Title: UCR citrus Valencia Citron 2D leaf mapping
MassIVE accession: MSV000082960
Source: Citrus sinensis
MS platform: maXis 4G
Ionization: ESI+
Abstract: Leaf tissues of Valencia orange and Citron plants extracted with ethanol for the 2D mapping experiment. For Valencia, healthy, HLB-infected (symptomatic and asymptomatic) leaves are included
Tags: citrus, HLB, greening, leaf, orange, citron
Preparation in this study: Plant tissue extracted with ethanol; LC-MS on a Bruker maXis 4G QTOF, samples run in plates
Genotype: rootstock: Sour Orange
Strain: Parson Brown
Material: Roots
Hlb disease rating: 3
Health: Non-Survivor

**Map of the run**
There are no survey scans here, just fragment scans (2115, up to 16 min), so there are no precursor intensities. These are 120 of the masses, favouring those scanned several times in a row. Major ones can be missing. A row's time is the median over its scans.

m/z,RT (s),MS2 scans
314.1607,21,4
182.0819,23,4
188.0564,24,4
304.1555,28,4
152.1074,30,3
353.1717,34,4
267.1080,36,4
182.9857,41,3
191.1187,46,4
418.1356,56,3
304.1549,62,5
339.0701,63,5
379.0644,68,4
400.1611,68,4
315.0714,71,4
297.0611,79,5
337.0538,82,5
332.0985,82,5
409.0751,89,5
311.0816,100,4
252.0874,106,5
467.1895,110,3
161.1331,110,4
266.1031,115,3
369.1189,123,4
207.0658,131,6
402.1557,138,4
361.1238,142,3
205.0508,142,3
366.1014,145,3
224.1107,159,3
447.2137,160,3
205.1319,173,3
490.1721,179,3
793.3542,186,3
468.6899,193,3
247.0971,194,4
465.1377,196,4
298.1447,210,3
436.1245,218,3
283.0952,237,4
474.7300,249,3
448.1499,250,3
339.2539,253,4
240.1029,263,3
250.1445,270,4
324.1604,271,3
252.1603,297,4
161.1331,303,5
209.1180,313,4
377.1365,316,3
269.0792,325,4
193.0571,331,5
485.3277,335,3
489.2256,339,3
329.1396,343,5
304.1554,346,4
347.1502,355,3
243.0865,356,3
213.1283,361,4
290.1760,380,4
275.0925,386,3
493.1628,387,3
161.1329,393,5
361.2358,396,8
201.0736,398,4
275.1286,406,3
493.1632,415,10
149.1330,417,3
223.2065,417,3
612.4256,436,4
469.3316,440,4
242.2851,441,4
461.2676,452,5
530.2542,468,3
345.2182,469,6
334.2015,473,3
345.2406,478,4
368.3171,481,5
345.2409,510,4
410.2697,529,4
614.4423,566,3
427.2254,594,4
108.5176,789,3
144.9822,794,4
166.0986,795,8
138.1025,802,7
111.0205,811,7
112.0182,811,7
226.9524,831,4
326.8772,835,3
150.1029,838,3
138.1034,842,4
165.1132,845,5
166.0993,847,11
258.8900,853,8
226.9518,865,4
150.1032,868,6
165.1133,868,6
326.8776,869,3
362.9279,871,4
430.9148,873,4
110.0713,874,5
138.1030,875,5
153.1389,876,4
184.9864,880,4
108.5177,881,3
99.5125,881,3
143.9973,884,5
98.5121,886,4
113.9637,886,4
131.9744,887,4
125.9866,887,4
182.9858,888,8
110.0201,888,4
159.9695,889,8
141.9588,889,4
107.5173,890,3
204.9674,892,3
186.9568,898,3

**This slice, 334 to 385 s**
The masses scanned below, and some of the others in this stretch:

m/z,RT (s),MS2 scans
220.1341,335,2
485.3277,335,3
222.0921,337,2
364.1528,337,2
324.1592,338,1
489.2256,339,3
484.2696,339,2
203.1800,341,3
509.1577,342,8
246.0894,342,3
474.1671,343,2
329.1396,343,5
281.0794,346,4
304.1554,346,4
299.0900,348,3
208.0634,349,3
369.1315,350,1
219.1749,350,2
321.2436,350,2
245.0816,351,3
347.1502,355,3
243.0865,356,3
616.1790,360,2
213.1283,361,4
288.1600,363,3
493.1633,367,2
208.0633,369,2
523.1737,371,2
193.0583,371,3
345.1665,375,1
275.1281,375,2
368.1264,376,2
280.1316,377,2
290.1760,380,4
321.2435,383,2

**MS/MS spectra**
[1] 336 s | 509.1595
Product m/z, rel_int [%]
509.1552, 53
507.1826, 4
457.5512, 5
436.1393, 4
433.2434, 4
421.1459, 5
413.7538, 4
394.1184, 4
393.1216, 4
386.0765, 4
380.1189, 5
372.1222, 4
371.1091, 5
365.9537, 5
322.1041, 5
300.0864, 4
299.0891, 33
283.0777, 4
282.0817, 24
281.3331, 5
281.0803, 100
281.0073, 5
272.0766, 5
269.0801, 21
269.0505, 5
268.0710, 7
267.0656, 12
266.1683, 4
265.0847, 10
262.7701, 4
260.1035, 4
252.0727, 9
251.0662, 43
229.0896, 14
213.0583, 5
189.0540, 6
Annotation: Ranked ion formulas (unconfirmed): C19H29N2O14+, score 0.10.

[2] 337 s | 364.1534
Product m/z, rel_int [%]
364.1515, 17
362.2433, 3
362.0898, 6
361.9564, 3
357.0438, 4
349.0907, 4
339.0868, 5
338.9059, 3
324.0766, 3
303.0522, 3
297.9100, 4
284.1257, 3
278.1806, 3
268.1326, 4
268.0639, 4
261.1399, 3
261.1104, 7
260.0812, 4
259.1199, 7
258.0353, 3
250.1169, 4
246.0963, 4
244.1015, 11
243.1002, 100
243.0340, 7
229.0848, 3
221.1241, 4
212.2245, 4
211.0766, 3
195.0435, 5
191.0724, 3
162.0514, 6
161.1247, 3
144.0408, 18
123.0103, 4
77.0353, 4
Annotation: Ion formula probably C20H23NNaO4+. This scan alone may not settle the call.
Fragment ions: 364.1515 C20H23NNaO4+ (precursor); 195.0435 C13H7O2+; 162.0514 C7H9NNaO2+; 144.0408 C7H7NNaO+

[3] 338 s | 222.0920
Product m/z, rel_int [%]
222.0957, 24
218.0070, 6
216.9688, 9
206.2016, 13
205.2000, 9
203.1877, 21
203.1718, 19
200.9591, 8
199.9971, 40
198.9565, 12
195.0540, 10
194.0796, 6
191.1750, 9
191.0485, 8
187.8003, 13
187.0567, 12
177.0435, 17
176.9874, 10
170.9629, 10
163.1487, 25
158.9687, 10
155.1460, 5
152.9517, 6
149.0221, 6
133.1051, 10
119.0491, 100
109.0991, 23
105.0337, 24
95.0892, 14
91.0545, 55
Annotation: Ion formula probably C15H12NO+.

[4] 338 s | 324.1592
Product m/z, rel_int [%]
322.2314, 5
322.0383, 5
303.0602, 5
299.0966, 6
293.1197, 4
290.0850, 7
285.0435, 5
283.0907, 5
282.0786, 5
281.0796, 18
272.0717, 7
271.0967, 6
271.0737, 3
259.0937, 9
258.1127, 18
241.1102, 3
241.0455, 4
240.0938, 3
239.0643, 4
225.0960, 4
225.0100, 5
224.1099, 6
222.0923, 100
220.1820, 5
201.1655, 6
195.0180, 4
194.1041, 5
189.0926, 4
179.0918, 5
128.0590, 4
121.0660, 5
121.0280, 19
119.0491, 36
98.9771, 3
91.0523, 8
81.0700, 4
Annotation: Ion formula probably C20H22NO3+.
Fragment ions: 258.1127 C15H16NO3+ (loss of C5H6); 222.0923 C15H12NO+; 121.0660 C8H9O+; 121.0280 C7H5O2+; 119.0491 C8H7O+

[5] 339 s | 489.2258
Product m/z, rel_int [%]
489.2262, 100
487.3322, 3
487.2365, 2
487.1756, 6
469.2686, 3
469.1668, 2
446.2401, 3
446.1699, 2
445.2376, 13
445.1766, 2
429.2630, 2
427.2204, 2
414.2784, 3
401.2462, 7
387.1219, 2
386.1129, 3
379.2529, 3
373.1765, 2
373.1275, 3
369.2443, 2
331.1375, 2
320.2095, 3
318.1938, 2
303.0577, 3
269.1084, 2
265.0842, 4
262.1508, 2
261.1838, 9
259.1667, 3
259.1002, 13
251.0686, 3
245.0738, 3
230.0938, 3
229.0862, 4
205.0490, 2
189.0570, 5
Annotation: C28H34NaO6+; most likely C28H34O6 as [M+Na]+. No structure assigned. This scan alone may not settle the call.
Fragment ions: 489.2262 C28H34NaO6+ (precursor); 445.2376 C27H34NaO4+ (loss of CO2); 427.2204 C27H32NaO3+ (loss of CH2O3); 387.1219 C22H20NaO5+; 369.2443 C24H33O3+; 229.0862 C14H13O3+; 205.0490 C11H9O4+

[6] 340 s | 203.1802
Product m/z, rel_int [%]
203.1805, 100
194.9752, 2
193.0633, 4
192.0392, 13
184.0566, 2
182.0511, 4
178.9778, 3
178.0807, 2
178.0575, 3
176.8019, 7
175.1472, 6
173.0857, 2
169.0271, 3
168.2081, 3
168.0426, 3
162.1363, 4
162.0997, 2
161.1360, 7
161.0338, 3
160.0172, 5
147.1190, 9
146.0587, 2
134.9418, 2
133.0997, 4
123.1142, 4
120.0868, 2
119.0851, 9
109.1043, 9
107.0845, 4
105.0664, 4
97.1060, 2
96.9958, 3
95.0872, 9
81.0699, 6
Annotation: Composition C15H23+; not identified further.

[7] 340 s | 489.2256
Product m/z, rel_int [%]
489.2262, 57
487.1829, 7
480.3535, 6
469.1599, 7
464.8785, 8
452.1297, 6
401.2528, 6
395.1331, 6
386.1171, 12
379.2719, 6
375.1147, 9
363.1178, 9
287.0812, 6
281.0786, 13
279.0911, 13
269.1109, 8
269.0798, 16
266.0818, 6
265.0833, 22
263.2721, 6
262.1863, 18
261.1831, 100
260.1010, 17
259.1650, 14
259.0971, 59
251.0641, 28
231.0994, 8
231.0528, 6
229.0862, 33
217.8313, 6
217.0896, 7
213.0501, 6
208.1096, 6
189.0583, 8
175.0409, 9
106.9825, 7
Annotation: C28H34NaO6+; most likely C28H34O6 as [M+Na]+. No structure assigned. This scan alone may not settle the call.
Fragment ions: 489.2262 C28H34NaO6+ (precursor); 363.1178 C20H20NaO5+; 259.1650 C15H24NaO2+; 259.0971 C15H15O4+; 229.0862 C14H13O3+; 213.0501 C11H10NaO3+

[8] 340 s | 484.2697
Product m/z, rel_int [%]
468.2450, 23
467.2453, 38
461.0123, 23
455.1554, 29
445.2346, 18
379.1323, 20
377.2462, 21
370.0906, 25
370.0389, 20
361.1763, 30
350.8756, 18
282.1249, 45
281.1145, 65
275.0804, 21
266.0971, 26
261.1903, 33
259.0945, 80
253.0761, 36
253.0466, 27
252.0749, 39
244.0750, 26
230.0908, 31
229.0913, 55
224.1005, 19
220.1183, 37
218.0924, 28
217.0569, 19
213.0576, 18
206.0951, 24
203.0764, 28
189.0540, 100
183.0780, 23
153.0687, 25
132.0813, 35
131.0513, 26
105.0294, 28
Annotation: Comes out with scan 5, and together they fit one molecule, C28H34O6, as [M+Na]+ there and [M+NH4]+ here. That would make the ion C28H38NO6+.
Fragment ions: 467.2453 C28H35O6+ (loss of NH3); 377.2462 C26H33O2+; 281.1145 C18H17O3+; 266.0971 C20H12N+; 259.0945 C15H15O4+; 244.0750 C17H10NO+; 220.1183 C9H18NO5+; 206.0951 C15H12N+; 189.0540 C11H9O3+; 153.0687 C12H9+

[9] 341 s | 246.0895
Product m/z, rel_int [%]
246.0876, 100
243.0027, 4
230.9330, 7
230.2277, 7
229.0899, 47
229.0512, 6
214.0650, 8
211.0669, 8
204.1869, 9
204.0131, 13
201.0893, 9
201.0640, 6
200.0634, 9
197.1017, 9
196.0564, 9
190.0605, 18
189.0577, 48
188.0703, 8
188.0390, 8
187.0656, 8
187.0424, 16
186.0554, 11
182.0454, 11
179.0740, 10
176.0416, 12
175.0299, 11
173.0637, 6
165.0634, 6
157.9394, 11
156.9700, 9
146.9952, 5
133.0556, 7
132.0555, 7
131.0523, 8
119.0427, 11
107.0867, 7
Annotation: Ion formula probably C15H13NNaO+. Another ion of the same compound would help confirm this.

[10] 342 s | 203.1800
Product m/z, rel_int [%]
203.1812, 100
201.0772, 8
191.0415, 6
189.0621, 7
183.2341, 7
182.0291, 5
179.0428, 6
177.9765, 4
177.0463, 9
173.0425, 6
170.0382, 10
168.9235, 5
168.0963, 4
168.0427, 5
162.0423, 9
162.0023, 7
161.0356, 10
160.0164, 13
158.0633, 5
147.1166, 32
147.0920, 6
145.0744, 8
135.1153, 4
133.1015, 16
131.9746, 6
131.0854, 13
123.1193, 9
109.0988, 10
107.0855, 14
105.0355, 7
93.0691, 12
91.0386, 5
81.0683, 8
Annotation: Ion formula probably C15H23+.

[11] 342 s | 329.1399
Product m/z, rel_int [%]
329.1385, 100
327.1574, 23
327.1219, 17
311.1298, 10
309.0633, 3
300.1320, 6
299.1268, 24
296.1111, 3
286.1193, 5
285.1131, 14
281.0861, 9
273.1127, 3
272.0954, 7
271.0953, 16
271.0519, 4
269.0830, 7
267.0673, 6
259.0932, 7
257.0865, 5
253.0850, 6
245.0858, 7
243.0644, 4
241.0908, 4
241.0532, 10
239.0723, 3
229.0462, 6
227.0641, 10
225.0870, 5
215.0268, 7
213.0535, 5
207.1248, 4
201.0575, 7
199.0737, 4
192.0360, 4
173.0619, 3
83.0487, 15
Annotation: Ion formula probably C19H21O5+. This scan alone may not settle the call.

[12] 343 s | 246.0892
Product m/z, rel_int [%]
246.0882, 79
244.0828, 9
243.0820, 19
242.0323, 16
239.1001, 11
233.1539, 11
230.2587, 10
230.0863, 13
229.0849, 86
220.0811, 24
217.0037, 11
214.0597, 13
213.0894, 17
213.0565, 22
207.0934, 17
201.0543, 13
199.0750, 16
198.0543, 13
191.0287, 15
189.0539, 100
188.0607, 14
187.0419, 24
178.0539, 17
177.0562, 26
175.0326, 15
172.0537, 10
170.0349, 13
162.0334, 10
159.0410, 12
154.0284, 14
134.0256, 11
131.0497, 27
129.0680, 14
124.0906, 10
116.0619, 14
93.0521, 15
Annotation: Ranked ion formulas (unconfirmed): C10H17NO4P+, score 0.25.

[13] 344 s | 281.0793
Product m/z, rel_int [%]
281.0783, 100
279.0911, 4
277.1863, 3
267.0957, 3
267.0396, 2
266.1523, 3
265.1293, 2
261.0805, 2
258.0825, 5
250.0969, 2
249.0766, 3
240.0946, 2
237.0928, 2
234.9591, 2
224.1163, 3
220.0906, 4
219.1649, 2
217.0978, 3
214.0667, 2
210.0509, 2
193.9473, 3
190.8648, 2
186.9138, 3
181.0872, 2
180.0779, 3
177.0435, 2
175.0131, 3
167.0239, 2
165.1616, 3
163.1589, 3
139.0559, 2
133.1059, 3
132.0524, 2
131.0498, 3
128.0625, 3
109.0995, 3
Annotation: Ion formula probably C15H14NaO4+. This scan alone may not settle the call.

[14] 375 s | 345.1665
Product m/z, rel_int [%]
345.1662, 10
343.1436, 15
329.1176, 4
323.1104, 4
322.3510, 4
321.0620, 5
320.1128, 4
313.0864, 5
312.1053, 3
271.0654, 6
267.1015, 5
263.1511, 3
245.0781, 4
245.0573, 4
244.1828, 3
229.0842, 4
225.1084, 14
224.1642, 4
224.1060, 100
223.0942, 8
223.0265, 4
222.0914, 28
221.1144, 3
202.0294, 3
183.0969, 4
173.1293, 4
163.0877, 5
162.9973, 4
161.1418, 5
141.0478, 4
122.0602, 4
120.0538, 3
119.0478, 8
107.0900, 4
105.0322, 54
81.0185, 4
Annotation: Unknown.

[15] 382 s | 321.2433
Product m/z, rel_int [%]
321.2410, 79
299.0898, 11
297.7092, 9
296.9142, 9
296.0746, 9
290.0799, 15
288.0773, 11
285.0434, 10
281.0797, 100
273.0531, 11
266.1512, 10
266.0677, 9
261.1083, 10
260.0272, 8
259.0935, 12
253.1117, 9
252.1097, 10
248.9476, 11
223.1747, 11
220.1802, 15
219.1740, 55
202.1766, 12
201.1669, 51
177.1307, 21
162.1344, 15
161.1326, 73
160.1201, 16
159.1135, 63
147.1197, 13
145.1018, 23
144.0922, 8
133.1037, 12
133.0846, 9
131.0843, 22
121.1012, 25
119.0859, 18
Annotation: Ion formula probably C20H33O3+. Much of the strong signal is not assigned to this ion.

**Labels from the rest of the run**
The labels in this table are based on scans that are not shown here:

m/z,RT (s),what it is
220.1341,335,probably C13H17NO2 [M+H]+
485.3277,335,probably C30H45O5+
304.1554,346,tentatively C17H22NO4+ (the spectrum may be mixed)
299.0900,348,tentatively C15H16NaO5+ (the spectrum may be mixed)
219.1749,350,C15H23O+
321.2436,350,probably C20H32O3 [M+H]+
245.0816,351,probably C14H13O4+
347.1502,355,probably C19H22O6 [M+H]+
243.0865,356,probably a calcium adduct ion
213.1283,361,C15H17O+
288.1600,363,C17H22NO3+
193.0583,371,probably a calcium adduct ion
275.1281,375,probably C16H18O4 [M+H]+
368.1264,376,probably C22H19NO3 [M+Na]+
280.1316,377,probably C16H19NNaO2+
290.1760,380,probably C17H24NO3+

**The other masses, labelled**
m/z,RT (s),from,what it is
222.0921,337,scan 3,tentatively C15H12NO+
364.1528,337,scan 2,tentatively C20H23NNaO4+
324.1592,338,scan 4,tentatively C20H22NO3+
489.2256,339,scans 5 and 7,probably C28H34O6 [M+Na]+
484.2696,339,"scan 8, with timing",probably [M+NH4]+ of the molecule that gives 489.2256 (C28H34O6)
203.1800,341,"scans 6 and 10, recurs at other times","probably C15H23+ (perhaps background, or a peak's tail)"
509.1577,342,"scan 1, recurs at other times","unknown (perhaps background, or a peak's tail)"
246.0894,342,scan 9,tentatively C15H13NNaO+
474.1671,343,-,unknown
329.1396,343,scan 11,tentatively C19H21O5+
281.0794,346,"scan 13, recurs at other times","tentatively C15H14NaO4+ (perhaps background, or a peak's tail)"
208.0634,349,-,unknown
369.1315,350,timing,probably [M+Na]+ of the molecule that gives 347.1502 (C19H22O6)
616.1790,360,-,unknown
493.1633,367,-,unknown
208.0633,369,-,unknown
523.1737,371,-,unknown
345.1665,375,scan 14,unknown
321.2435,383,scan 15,tentatively C20H33O3+ (the spectrum may be mixed)

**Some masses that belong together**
- At 339 s, 2 masses probably come from one molecule, C28H34O6: 489.2256 [M+Na]+ and 484.2696 [M+NH4]+.
- At 355 s, 2 masses probably come from one molecule, C19H22O6: 347.1502 [M+H]+ and 369.1315 [M+Na]+.